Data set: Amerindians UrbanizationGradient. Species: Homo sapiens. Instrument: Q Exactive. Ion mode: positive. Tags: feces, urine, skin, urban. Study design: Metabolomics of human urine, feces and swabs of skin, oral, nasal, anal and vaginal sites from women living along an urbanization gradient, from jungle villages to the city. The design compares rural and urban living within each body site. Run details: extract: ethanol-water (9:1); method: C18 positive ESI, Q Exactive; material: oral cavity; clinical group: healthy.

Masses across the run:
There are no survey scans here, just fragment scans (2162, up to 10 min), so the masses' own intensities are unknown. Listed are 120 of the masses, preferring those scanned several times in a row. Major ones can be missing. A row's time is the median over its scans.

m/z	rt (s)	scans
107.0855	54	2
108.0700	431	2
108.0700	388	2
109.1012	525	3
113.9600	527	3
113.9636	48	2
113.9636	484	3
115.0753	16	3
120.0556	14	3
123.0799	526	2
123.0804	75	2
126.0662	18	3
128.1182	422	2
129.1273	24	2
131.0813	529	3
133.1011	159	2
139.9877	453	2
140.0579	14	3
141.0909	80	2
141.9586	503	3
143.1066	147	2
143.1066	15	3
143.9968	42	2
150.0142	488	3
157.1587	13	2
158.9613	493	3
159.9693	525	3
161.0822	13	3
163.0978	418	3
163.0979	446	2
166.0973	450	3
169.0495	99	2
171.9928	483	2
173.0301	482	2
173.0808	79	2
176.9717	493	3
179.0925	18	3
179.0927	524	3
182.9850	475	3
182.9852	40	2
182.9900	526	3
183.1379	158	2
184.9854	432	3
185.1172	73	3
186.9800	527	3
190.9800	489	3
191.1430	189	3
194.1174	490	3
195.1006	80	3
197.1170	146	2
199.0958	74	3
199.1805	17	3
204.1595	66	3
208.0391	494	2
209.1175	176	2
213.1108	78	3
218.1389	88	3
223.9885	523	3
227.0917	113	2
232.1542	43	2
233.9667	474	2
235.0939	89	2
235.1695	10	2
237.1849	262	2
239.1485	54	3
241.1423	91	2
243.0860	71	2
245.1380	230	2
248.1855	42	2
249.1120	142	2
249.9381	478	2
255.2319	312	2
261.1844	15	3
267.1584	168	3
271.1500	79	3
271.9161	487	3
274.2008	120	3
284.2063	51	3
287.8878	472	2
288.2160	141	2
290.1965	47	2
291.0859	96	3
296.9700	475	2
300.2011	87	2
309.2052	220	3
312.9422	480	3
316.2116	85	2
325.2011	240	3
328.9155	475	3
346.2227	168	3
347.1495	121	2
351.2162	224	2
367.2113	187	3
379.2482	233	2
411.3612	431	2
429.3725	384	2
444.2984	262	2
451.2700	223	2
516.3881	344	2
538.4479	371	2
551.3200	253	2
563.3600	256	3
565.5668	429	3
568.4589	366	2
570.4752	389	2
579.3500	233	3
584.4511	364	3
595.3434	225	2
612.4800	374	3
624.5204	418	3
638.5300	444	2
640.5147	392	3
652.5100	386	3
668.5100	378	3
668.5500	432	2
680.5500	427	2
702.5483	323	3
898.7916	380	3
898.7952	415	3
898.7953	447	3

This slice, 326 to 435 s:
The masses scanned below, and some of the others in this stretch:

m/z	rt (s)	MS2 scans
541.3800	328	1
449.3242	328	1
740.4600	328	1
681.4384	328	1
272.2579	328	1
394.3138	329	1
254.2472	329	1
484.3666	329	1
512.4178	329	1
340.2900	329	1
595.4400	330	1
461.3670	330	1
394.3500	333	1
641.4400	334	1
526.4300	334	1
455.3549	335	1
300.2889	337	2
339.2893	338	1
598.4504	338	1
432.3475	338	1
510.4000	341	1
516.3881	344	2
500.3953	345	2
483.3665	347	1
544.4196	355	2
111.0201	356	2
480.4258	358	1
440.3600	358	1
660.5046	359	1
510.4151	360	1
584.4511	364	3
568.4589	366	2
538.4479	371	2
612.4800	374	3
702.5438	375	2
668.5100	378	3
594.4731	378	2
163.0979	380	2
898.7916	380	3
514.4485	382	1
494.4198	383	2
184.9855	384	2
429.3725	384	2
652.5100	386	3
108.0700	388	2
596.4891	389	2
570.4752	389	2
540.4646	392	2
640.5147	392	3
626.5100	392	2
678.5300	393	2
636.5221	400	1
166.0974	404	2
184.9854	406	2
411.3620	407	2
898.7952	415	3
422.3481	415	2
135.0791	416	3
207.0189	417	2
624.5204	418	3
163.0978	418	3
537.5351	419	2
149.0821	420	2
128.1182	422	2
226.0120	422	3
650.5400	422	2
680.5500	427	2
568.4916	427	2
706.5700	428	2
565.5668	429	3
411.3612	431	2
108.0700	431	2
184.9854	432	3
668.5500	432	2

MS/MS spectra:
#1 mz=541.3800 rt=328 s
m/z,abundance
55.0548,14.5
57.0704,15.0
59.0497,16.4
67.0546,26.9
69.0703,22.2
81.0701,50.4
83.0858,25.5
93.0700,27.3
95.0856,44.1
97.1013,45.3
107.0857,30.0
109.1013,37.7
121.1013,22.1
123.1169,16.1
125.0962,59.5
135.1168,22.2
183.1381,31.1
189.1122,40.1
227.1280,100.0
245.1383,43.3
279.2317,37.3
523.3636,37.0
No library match. No formula scored well. Small ions: 135.1168 C10H15+, 123.1169 C9H15+, 109.1013 C8H13+, 107.0857 C8H11+, 97.1013 C7H13+, 95.0856 C7H11+, 93.0700 C7H9+, 83.0858 C6H11+, 81.0701 C6H9+, 69.0703 C5H9+, 67.0546 C5H7+, 59.0497 C3H7O+, 57.0704 C4H9+, 55.0548 C4H7+.

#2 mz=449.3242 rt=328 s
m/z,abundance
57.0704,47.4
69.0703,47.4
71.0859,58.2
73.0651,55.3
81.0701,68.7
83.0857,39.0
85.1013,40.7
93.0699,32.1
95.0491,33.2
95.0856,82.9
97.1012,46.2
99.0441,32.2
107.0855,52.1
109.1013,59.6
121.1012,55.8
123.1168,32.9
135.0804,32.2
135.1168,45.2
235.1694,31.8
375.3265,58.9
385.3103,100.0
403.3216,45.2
Ion formula probably C27H45O5+. A better scan would help confirm this. (p = 0.76).
Peaks: 403.3216 C26H43O3+ (CH2O2 lost); 385.3103 C26H41O2+ (CH2O2 + H2O lost); 375.3265 C25H43O2+ (C2H2O3 lost); 235.1694 C15H23O2+; 135.1168 C10H15+; 123.1168 C9H15+; 109.1013 C8H13+; 107.0855 C8H11+; 99.0441 C5H7O2+; 97.1012 C7H13+; 95.0856 C7H11+; 95.0491 C6H7O+; 93.0699 C7H9+; 85.1013 C6H13+; 83.0857 C6H11+; 81.0701 C6H9+; 73.0651 C4H9O+; 71.0859 C5H11+; 69.0703 C5H9+; 57.0704 C4H9+

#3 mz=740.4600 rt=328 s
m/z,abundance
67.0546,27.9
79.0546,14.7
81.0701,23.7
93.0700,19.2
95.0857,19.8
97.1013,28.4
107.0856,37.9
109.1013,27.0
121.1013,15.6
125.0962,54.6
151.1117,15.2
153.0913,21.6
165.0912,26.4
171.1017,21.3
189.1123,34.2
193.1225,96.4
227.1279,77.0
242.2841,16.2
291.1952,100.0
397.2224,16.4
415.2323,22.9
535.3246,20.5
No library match. Ranked ion formulas (unconfirmed): C39H66NO12+, score 0.21. Small ions: 171.1017 C9H15O3+, 109.1013 C8H13+, 107.0856 C8H11+, 97.1013 C7H13+, 95.0857 C7H11+, 93.0700 C7H9+, 81.0701 C6H9+, 79.0546 C6H7+, 67.0546 C5H7+.

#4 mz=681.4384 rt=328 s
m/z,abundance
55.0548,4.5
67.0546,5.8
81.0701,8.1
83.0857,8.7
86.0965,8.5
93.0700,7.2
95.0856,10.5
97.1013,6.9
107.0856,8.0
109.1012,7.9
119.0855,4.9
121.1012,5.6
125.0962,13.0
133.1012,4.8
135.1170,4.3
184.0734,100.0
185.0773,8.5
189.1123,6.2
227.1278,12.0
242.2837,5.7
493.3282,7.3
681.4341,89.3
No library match. No formula scored well. Small ions: 109.1012 C8H13+, 107.0856 C8H11+, 97.1013 C7H13+, 95.0856 C7H11+, 93.0700 C7H9+, 86.0965 C5H12N+, 83.0857 C6H11+, 81.0701 C6H9+, 67.0546 C5H7+.

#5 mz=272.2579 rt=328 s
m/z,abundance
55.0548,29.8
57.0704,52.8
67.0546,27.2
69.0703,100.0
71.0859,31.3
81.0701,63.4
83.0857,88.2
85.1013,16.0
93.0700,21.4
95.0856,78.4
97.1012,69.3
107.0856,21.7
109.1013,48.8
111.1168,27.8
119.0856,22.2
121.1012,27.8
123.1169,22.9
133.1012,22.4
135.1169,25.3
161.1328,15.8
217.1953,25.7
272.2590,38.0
Ion C16H34NO2+, likely [M+NH4]+ of C16H30O2; structure open. (p = 0.79).
Peaks: 272.2590 C16H34NO2+ (precursor); 135.1169 C10H15+; 123.1169 C9H15+; 119.0856 C9H11+; 111.1168 C8H15+; 109.1013 C8H13+; 107.0856 C8H11+; 97.1012 C7H13+; 95.0856 C7H11+; 93.0700 C7H9+; 85.1013 C6H13+; 83.0857 C6H11+; 81.0701 C6H9+; 71.0859 C5H11+; 69.0703 C5H9+; 67.0546 C5H7+; 57.0704 C4H9+; 55.0548 C4H7+

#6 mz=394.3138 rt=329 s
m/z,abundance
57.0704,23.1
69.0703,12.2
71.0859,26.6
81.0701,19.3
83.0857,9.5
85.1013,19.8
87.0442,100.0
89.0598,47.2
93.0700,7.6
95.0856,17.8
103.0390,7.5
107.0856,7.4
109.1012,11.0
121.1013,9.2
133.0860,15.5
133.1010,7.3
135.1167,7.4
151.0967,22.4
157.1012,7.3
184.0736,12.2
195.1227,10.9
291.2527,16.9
Ion formula probably C20H44NO6+. (p = 0.52).
Possible structures for C20H40O6 [M+NH4]+ (probability): methyl 3-[2-[2-(2-decoxyethoxy)ethoxy]ethoxy]propanoate, CCCCCCCCCCOCCOCCOCCOCCC(=O)OC 27%; 4-[2-[2-(2-decoxyethoxy)ethoxy]ethoxy]butanoic acid, CCCCCCCCCCOCCOCCOCCOCCCC(=O)O 3%; none of these 70%
Peaks: 291.2527 C16H35O4+; 195.1227 C8H19O5+; 157.1012 C12H13+; 151.0967 C6H15O4+; 135.1167 C10H15+; 109.1012 C8H13+; 107.0856 C8H11+; 103.0390 C4H7O3+; 95.0856 C7H11+; 93.0700 C7H9+; 89.0598 C4H9O2+; 87.0442 C4H7O2+; 85.1013 C6H13+; 83.0857 C6H11+; 81.0701 C6H9+; 71.0859 C5H11+; 69.0703 C5H9+; 57.0704 C4H9+

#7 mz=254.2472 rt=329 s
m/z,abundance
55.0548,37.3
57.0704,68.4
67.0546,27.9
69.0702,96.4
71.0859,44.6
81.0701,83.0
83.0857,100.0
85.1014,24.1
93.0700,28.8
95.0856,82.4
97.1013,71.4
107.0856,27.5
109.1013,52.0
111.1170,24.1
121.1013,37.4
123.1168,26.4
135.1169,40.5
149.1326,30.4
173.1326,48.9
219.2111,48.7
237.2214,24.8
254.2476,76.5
Ion C16H32NO+, likely [M+H]+ of C16H31NO; structure open. (p = 0.74). Class: Fatty Acyls.
Peaks: 254.2476 C16H32NO+ (precursor); 237.2214 C16H29O+ (NH3 lost); 219.2111 C16H27+ (H2O + NH3 lost); 135.1169 C10H15+; 123.1168 C9H15+; 111.1170 C8H15+; 109.1013 C8H13+; 107.0856 C8H11+; 97.1013 C7H13+; 95.0856 C7H11+; 93.0700 C7H9+; 85.1014 C6H13+; 83.0857 C6H11+; 81.0701 C6H9+; 71.0859 C5H11+; 69.0702 C5H9+; 67.0546 C5H7+; 57.0704 C4H9+; 55.0548 C4H7+

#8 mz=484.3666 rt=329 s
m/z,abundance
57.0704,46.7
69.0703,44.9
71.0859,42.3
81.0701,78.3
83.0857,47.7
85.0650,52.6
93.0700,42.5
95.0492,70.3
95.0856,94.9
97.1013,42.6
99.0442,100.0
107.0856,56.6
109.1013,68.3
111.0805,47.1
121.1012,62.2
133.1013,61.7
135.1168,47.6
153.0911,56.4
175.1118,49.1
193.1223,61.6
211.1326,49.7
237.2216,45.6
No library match. No formula scored well. Small ions: 135.1168 C10H15+, 111.0805 C7H11O+, 109.1013 C8H13+, 107.0856 C8H11+, 99.0442 C5H7O2+, 97.1013 C7H13+, 95.0856 C7H11+, 95.0492 C6H7O+, 93.0700 C7H9+, 85.0650 C5H9O+, 83.0857 C6H11+, 81.0701 C6H9+, 71.0859 C5H11+, 69.0703 C5H9+, 57.0704 C4H9+.

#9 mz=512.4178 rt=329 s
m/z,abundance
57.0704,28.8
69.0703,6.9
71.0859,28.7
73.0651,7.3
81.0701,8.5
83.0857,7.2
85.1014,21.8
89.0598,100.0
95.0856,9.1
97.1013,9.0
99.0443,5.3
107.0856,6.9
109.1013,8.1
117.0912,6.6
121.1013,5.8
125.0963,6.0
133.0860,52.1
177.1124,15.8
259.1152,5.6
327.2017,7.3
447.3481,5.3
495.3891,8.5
Tentatively Dodecylheptaglycol, CCCCCCCCCCCCOCCOCCOCCOCCOCCOCCOCCO or a related isomer (C26H54O8, [M+NH4]+). (p = 0.51). Class: Organooxygen compounds.
Peaks: 495.3891 C26H55O8+ (NH3 lost); 327.2017 C14H31O8+; 177.1124 C8H17O4+; 117.0912 C6H13O2+; 109.1013 C8H13+; 107.0856 C8H11+; 99.0443 C5H7O2+; 97.1013 C7H13+; 95.0856 C7H11+; 89.0598 C4H9O2+; 85.1014 C6H13+; 83.0857 C6H11+; 81.0701 C6H9+; 73.0651 C4H9O+; 71.0859 C5H11+; 69.0703 C5H9+; 57.0704 C4H9+

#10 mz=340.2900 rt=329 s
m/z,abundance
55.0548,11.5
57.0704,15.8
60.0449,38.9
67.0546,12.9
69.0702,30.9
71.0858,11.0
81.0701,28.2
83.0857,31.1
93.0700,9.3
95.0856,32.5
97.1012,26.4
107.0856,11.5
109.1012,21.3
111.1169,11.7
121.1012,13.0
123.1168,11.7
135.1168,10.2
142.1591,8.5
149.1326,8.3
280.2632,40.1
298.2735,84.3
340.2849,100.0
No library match. No formula scored well. Small ions: 135.1168 C10H15+, 123.1168 C9H15+, 111.1169 C8H15+, 109.1012 C8H13+, 107.0856 C8H11+, 97.1012 C7H13+, 95.0856 C7H11+, 93.0700 C7H9+, 83.0857 C6H11+, 81.0701 C6H9+, 71.0858 C5H11+, 69.0702 C5H9+, 67.0546 C5H7+, 60.0449 C2H6NO+, 57.0704 C4H9+, 55.0548 C4H7+.

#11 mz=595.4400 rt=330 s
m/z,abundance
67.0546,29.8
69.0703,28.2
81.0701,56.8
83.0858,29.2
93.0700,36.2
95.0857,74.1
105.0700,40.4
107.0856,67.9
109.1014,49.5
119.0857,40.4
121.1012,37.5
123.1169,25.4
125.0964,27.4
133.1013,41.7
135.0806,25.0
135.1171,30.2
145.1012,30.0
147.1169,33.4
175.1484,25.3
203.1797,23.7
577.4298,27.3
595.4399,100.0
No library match. Ranked ion formulas (unconfirmed): C31H63O10+, score 0.75; C35H63O5S+, score 0.12. Top candidate: [M+H]+ of C31H62O10. Under C31H63O10+: fragment formulas: 577.4298 C31H61O9+, 203.1797 C15H23+, 175.1484 C13H19+, 147.1169 C11H15+, 145.1012 C11H13+, 135.1171 C10H15+, 123.1169 C9H15+, 119.0857 C9H11+, 109.1014 C8H13+, 107.0856 C8H11+, 105.0700 C8H9+, 95.0857 C7H11+, 93.0700 C7H9+, 83.0858 C6H11+, 81.0701 C6H9+, 69.0703 C5H9+, 67.0546 C5H7+. Precursor loses H2O to 577.4298.

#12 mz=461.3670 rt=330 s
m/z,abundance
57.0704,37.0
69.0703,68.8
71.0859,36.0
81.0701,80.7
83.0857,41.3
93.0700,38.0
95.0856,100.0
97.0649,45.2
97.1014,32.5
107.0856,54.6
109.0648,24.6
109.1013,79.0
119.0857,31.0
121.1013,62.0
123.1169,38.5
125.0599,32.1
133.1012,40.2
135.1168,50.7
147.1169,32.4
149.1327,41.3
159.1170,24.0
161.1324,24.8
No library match. Ranked ion formulas (unconfirmed): C26H53O4S+, score 0.20. Small ions: 161.1324 C12H17+, 159.1170 C12H15+, 149.1327 C11H17+, 147.1169 C11H15+, 135.1168 C10H15+, 125.0599 C7H9O2+, 123.1169 C9H15+, 119.0857 C9H11+, 109.1013 C8H13+, 109.0648 C7H9O+, 107.0856 C8H11+, 97.1014 C7H13+, 97.0649 C6H9O+, 95.0856 C7H11+, 93.0700 C7H9+, 83.0857 C6H11+, 81.0701 C6H9+, 71.0859 C5H11+, 69.0703 C5H9+, 57.0704 C4H9+.

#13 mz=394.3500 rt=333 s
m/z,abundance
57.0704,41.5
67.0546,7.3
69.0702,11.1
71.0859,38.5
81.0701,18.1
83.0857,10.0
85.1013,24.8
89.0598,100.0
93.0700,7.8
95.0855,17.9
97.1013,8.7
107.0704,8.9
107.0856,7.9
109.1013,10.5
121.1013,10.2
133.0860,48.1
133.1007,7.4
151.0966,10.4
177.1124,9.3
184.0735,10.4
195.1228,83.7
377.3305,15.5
Ion C21H48NO5+, likely [M+NH4]+ of C21H44O5; structure open. (p = 0.94). Class: Organooxygen compounds.
Peaks: 195.1228 C8H19O5+; 151.0966 C6H15O4+; 109.1013 C8H13+; 107.0856 C8H11+; 107.0704 C4H11O3+; 97.1013 C7H13+; 95.0855 C7H11+; 93.0700 C7H9+; 85.1013 C6H13+; 83.0857 C6H11+; 81.0701 C6H9+; 71.0859 C5H11+; 69.0702 C5H9+; 67.0546 C5H7+; 57.0704 C4H9+

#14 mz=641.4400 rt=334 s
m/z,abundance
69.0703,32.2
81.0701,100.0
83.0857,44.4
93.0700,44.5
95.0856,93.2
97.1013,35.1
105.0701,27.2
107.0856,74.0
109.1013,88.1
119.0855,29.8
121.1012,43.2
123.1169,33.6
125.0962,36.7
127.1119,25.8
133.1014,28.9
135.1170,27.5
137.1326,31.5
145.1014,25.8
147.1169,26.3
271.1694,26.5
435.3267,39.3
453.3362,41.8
Ion formula probably C39H61O7+. This ion alone may not settle the call. (p = 0.88).
Peaks: 453.3362 C30H45O3+; 435.3267 C30H43O2+; 271.1694 C18H23O2+; 147.1169 C11H15+; 145.1014 C11H13+; 137.1326 C10H17+; 135.1170 C10H15+; 127.1119 C8H15O+; 123.1169 C9H15+; 119.0855 C9H11+; 109.1013 C8H13+; 107.0856 C8H11+; 105.0701 C8H9+; 97.1013 C7H13+; 95.0856 C7H11+; 93.0700 C7H9+; 83.0857 C6H11+; 81.0701 C6H9+; 69.0703 C5H9+

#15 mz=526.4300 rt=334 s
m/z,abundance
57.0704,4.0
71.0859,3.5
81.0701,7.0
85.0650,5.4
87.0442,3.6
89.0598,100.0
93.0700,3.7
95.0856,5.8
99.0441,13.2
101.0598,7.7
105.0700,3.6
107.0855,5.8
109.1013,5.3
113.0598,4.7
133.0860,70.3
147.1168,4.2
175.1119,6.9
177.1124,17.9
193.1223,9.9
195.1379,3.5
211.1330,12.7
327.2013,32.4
Ion C27H60NO8+, likely [M+NH4]+ of C27H56O8; structure open. (p = 0.92). Class: Organooxygen compounds.
Possible structures for C27H56O8 [M+NH4]+ (probability): CCCCCCCCCCCCCOCCOCCOCCOCCOCCOCCOCCO 19%; CCCCCCCCCCCC(C)OCCOCCOCCOCCOCCOCCOCCO (in silico) 10%; none of these 71%
Peaks: 327.2013 C14H31O8+; 211.1330 C12H19O3+; 193.1223 C12H17O2+; 175.1119 C12H15O+; 147.1168 C11H15+; 113.0598 C6H9O2+; 109.1013 C8H13+; 107.0855 C8H11+; 101.0598 C5H9O2+; 99.0441 C5H7O2+; 95.0856 C7H11+; 85.0650 C5H9O+; 81.0701 C6H9+; 57.0704 C4H9+

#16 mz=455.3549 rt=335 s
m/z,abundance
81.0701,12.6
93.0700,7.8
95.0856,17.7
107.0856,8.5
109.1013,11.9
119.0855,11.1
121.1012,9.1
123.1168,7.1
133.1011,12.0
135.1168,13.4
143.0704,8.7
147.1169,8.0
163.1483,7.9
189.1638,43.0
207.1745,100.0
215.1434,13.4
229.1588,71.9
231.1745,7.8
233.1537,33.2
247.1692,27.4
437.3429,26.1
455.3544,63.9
Ion formula C30H47O3+; adduct and structure open. (p = 1.00).
Peaks: 455.3544 C30H47O3+ (precursor); 437.3429 C30H45O2+ (H2O lost); 247.1692 C16H23O2+; 233.1537 C15H21O2+; 231.1745 C16H23O+; 229.1588 C16H21O+; 215.1434 C15H19O+; 207.1745 C14H23O+; 189.1638 C14H21+; 163.1483 C12H19+; 147.1169 C11H15+; 143.0704 C7H11O3+; 135.1168 C10H15+; 123.1168 C9H15+; 119.0855 C9H11+; 109.1013 C8H13+; 107.0856 C8H11+; 95.0856 C7H11+; 93.0700 C7H9+; 81.0701 C6H9+

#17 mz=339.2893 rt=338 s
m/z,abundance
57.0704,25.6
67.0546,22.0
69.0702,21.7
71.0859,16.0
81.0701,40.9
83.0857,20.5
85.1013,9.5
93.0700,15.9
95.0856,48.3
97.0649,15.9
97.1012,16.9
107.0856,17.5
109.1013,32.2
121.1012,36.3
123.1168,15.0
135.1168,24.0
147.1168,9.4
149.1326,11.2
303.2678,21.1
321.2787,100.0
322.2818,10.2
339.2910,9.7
Ion formula C21H39O3+; adduct and structure open. (p = 1.00). Class: Fatty Acyls.
Peaks: 339.2910 C21H39O3+ (precursor); 321.2787 C21H37O2+ (H2O lost); 303.2678 C21H35O+ (2 H2O lost); 149.1326 C11H17+; 147.1168 C11H15+; 135.1168 C10H15+; 123.1168 C9H15+; 109.1013 C8H13+; 107.0856 C8H11+; 97.1012 C7H13+; 97.0649 C6H9O+; 95.0856 C7H11+; 93.0700 C7H9+; 85.1013 C6H13+; 83.0857 C6H11+; 81.0701 C6H9+; 71.0859 C5H11+; 69.0702 C5H9+; 67.0546 C5H7+; 57.0704 C4H9+

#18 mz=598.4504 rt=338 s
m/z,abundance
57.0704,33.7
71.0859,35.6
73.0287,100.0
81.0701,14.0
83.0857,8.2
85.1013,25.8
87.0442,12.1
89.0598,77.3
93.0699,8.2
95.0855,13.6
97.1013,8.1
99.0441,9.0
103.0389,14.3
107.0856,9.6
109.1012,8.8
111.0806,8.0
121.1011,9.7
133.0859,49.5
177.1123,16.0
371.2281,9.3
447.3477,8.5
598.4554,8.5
Ion C30H64NO10+, likely [M+NH4]+ of C30H60O10; structure open. (p = 0.94).
Possible structures for C30H60O10 [M+NH4]+ (probability): CCCCCCCCCCCCCOCCOCCOCCOCCOCCOCCOCCOCCOC=O (in silico) 18%; CCCCCCCCCCCCCOCCOCCOCCOCCOCCOCCOCCOCCC(=O)O 4%; none of these 78%
Peaks: 598.4554 C30H64NO10+ (precursor); 371.2281 C16H35O9+; 177.1123 C8H17O4+; 111.0806 C7H11O+; 109.1012 C8H13+; 107.0856 C8H11+; 103.0389 C4H7O3+; 99.0441 C5H7O2+; 97.1013 C7H13+; 95.0855 C7H11+; 93.0699 C7H9+; 89.0598 C4H9O2+; 87.0442 C4H7O2+; 85.1013 C6H13+; 83.0857 C6H11+; 81.0701 C6H9+; 73.0287 C3H5O2+; 71.0859 C5H11+; 57.0704 C4H9+

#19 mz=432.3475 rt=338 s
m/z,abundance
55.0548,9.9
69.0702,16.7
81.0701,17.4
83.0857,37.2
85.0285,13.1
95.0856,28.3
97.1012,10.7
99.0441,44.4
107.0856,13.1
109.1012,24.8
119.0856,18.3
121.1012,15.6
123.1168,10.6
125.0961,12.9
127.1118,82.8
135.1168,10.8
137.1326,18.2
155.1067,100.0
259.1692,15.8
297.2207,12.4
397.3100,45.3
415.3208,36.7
Ion formula probably C27H46NO3+. This ion alone may not settle the call. (p = 0.63).
Peaks: 415.3208 C27H43O3+ (NH3 lost); 397.3100 C27H41O2+ (H2O + NH3 lost); 259.1692 C17H23O2+; 155.1067 C9H15O2+; 137.1326 C10H17+; 135.1168 C10H15+; 127.1118 C8H15O+; 123.1168 C9H15+; 119.0856 C9H11+; 109.1012 C8H13+; 107.0856 C8H11+; 99.0441 C5H7O2+; 97.1012 C7H13+; 95.0856 C7H11+; 85.0285 C4H5O2+; 83.0857 C6H11+; 81.0701 C6H9+; 69.0702 C5H9+; 55.0548 C4H7+

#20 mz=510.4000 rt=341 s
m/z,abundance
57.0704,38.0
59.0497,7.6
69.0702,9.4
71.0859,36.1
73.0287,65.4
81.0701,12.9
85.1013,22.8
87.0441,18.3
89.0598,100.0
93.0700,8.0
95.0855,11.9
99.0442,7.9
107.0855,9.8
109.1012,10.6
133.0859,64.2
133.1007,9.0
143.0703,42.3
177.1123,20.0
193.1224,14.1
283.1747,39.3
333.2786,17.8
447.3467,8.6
Ion C26H56NO8+, likely [M+NH4]+ of C26H52O8; structure open. (p = 0.90).
Possible structures for C26H52O8 [M+NH4]+ (probability): CCCCCCCCCCCCCC(=O)OCCOCCOCCOCCOCCOCCO 35%; CCCCCCCCCCCCCOCCOCCOCCOCCOCCOCCC(=O)O 6%; none of these 59%
Peaks: 283.1747 C12H27O7+; 193.1224 C12H17O2+; 177.1123 C8H17O4+; 143.0703 C7H11O3+; 109.1012 C8H13+; 107.0855 C8H11+; 99.0442 C5H7O2+; 95.0855 C7H11+; 93.0700 C7H9+; 89.0598 C4H9O2+; 87.0441 C4H7O2+; 85.1013 C6H13+; 81.0701 C6H9+; 73.0287 C3H5O2+; 71.0859 C5H11+; 69.0702 C5H9+; 59.0497 C3H7O+; 57.0704 C4H9+

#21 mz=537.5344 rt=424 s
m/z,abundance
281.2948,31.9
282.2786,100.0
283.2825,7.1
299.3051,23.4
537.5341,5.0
Tentatively N-[2-(hexadecanoylamino)ethyl]hexadecanamide, CCCCCCCCCCCCCCCC(=O)NCCNC(=O)CCCCCCCCCCCCCCC or a related isomer (C34H68N2O2, [M+H]+). (p = 0.68). Class: Fatty Acyls.
Peaks: 537.5341 C34H69N2O2+ (precursor); 299.3051 C18H39N2O+; 282.2786 C18H36NO+; 281.2948 C18H37N2+

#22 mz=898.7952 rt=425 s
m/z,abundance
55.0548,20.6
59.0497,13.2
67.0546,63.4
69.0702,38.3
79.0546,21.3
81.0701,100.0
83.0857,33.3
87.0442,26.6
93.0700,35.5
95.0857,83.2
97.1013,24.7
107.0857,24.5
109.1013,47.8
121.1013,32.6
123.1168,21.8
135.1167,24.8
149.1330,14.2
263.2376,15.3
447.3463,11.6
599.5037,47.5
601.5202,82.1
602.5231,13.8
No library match. No formula scored well. Small ions: 149.1330 C11H17+, 135.1167 C10H15+, 123.1168 C9H15+, 109.1013 C8H13+, 107.0857 C8H11+, 97.1013 C7H13+, 95.0857 C7H11+, 93.0700 C7H9+, 87.0442 C4H7O2+, 83.0857 C6H11+, 81.0701 C6H9+, 79.0546 C6H7+, 69.0702 C5H9+, 67.0546 C5H7+, 59.0497 C3H7O+, 55.0548 C4H7+.

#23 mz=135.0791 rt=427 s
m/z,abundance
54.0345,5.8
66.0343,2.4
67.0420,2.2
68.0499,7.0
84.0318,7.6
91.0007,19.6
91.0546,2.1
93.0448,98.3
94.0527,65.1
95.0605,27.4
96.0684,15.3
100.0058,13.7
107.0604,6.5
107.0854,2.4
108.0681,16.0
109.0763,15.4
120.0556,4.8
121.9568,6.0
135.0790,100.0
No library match. No formula scored well. Precursor loses HCN to 108.0681. Small ions: 107.0604 C6H7N2+, 95.0605 C5H7N2+, 93.0448 C5H5N2+, 68.0499 C4H6N+.

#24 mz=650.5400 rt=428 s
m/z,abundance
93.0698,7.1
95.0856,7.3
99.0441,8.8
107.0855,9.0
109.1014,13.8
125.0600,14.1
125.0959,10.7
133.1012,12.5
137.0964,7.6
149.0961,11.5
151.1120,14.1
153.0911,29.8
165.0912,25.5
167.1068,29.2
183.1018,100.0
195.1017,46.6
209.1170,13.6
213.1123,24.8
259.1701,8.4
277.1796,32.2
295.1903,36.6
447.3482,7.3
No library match. No formula scored well. Small ions: 151.1120 C10H15O+, 137.0964 C9H13O+, 125.0600 C7H9O2+, 109.1014 C8H13+, 107.0855 C8H11+, 95.0856 C7H11+, 93.0698 C7H9+.

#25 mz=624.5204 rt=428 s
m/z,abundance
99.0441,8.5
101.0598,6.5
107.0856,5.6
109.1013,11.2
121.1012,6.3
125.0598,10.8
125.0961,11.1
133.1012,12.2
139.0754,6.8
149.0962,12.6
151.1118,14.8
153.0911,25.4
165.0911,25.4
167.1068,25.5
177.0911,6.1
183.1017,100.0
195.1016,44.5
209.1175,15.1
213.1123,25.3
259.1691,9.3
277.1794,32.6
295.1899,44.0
Ion formula probably C37H70NO6+. (p = 0.52).
Peaks: 295.1899 C17H27O4+; 277.1794 C17H25O3+; 259.1691 C17H23O2+; 213.1123 C11H17O4+; 209.1175 C12H17O3+; 195.1016 C11H15O3+; 183.1017 C10H15O3+; 177.0911 C11H13O2+; 167.1068 C10H15O2+; 165.0911 C10H13O2+; 153.0911 C9H13O2+; 151.1118 C10H15O+; 149.0962 C10H13O+; 139.0754 C8H11O2+; 125.0598 C7H9O2+; 109.1013 C8H13+; 107.0856 C8H11+; 101.0598 C5H9O2+; 99.0441 C5H7O2+

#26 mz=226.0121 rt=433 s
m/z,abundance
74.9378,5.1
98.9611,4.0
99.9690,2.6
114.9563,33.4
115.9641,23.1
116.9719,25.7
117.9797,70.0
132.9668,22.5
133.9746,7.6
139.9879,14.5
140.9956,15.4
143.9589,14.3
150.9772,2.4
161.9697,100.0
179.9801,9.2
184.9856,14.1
Likely inorganic or metal-containing ion. (p = 0.80)

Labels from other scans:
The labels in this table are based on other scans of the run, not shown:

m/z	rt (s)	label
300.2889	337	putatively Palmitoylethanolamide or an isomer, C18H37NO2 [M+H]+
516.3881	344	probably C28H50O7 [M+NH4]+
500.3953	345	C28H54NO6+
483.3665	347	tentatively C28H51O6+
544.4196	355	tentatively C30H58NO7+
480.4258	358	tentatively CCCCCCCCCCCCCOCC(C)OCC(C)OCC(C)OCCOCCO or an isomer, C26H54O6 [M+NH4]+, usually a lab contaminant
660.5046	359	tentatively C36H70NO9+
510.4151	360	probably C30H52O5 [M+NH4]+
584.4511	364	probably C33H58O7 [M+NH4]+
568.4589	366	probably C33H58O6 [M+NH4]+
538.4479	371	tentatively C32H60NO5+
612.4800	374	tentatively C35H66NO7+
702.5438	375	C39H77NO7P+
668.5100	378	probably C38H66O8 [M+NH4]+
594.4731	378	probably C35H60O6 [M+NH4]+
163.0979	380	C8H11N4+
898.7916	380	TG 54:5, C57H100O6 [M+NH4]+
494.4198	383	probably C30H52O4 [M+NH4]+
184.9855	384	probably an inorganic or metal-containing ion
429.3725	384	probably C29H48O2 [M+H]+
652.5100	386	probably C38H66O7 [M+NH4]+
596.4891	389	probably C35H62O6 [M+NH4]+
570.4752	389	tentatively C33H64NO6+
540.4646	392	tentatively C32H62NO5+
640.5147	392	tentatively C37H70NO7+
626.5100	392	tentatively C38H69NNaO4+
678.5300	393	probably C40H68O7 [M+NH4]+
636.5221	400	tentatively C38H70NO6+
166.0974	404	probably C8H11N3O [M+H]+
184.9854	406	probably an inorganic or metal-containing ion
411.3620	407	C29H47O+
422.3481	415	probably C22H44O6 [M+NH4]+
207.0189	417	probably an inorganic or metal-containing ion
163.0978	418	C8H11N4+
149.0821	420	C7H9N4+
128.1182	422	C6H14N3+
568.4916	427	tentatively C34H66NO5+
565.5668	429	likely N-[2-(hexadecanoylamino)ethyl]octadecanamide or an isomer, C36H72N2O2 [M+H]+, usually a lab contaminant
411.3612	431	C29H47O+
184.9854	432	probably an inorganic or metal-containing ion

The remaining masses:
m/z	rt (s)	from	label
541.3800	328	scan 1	unknown
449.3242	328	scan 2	tentatively C27H45O5+
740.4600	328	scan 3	unknown
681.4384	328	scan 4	unknown
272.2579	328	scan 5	probably C16H30O2 [M+NH4]+
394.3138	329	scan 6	tentatively C20H44NO6+
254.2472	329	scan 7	probably C16H31NO [M+H]+
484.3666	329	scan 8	unknown
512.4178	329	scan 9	tentatively Dodecylheptaglycol or an isomer, C26H54O8 [M+NH4]+, usually a lab contaminant
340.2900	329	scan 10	unknown
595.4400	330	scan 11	unknown
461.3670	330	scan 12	unknown
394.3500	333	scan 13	probably C21H44O5 [M+NH4]+
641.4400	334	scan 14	tentatively C39H61O7+
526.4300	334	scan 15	probably C27H56O8 [M+NH4]+
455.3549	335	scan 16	C30H47O3+
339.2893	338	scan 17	C21H39O3+
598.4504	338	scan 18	probably C30H60O10 [M+NH4]+
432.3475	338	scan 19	tentatively C27H46NO3+
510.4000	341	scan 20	probably C26H52O8 [M+NH4]+
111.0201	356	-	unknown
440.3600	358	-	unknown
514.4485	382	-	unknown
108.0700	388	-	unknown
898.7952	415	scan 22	unknown
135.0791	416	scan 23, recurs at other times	unknown (perhaps background, or a peak's tail)
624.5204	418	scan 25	tentatively C37H70NO6+
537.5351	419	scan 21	tentatively N-[2-(hexadecanoylamino)ethyl]hexadecanamide or an isomer, C34H68N2O2 [M+H]+, usually a lab contaminant
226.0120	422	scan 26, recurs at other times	probably an inorganic or metal-containing ion (perhaps background, or a peak's tail)
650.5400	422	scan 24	unknown
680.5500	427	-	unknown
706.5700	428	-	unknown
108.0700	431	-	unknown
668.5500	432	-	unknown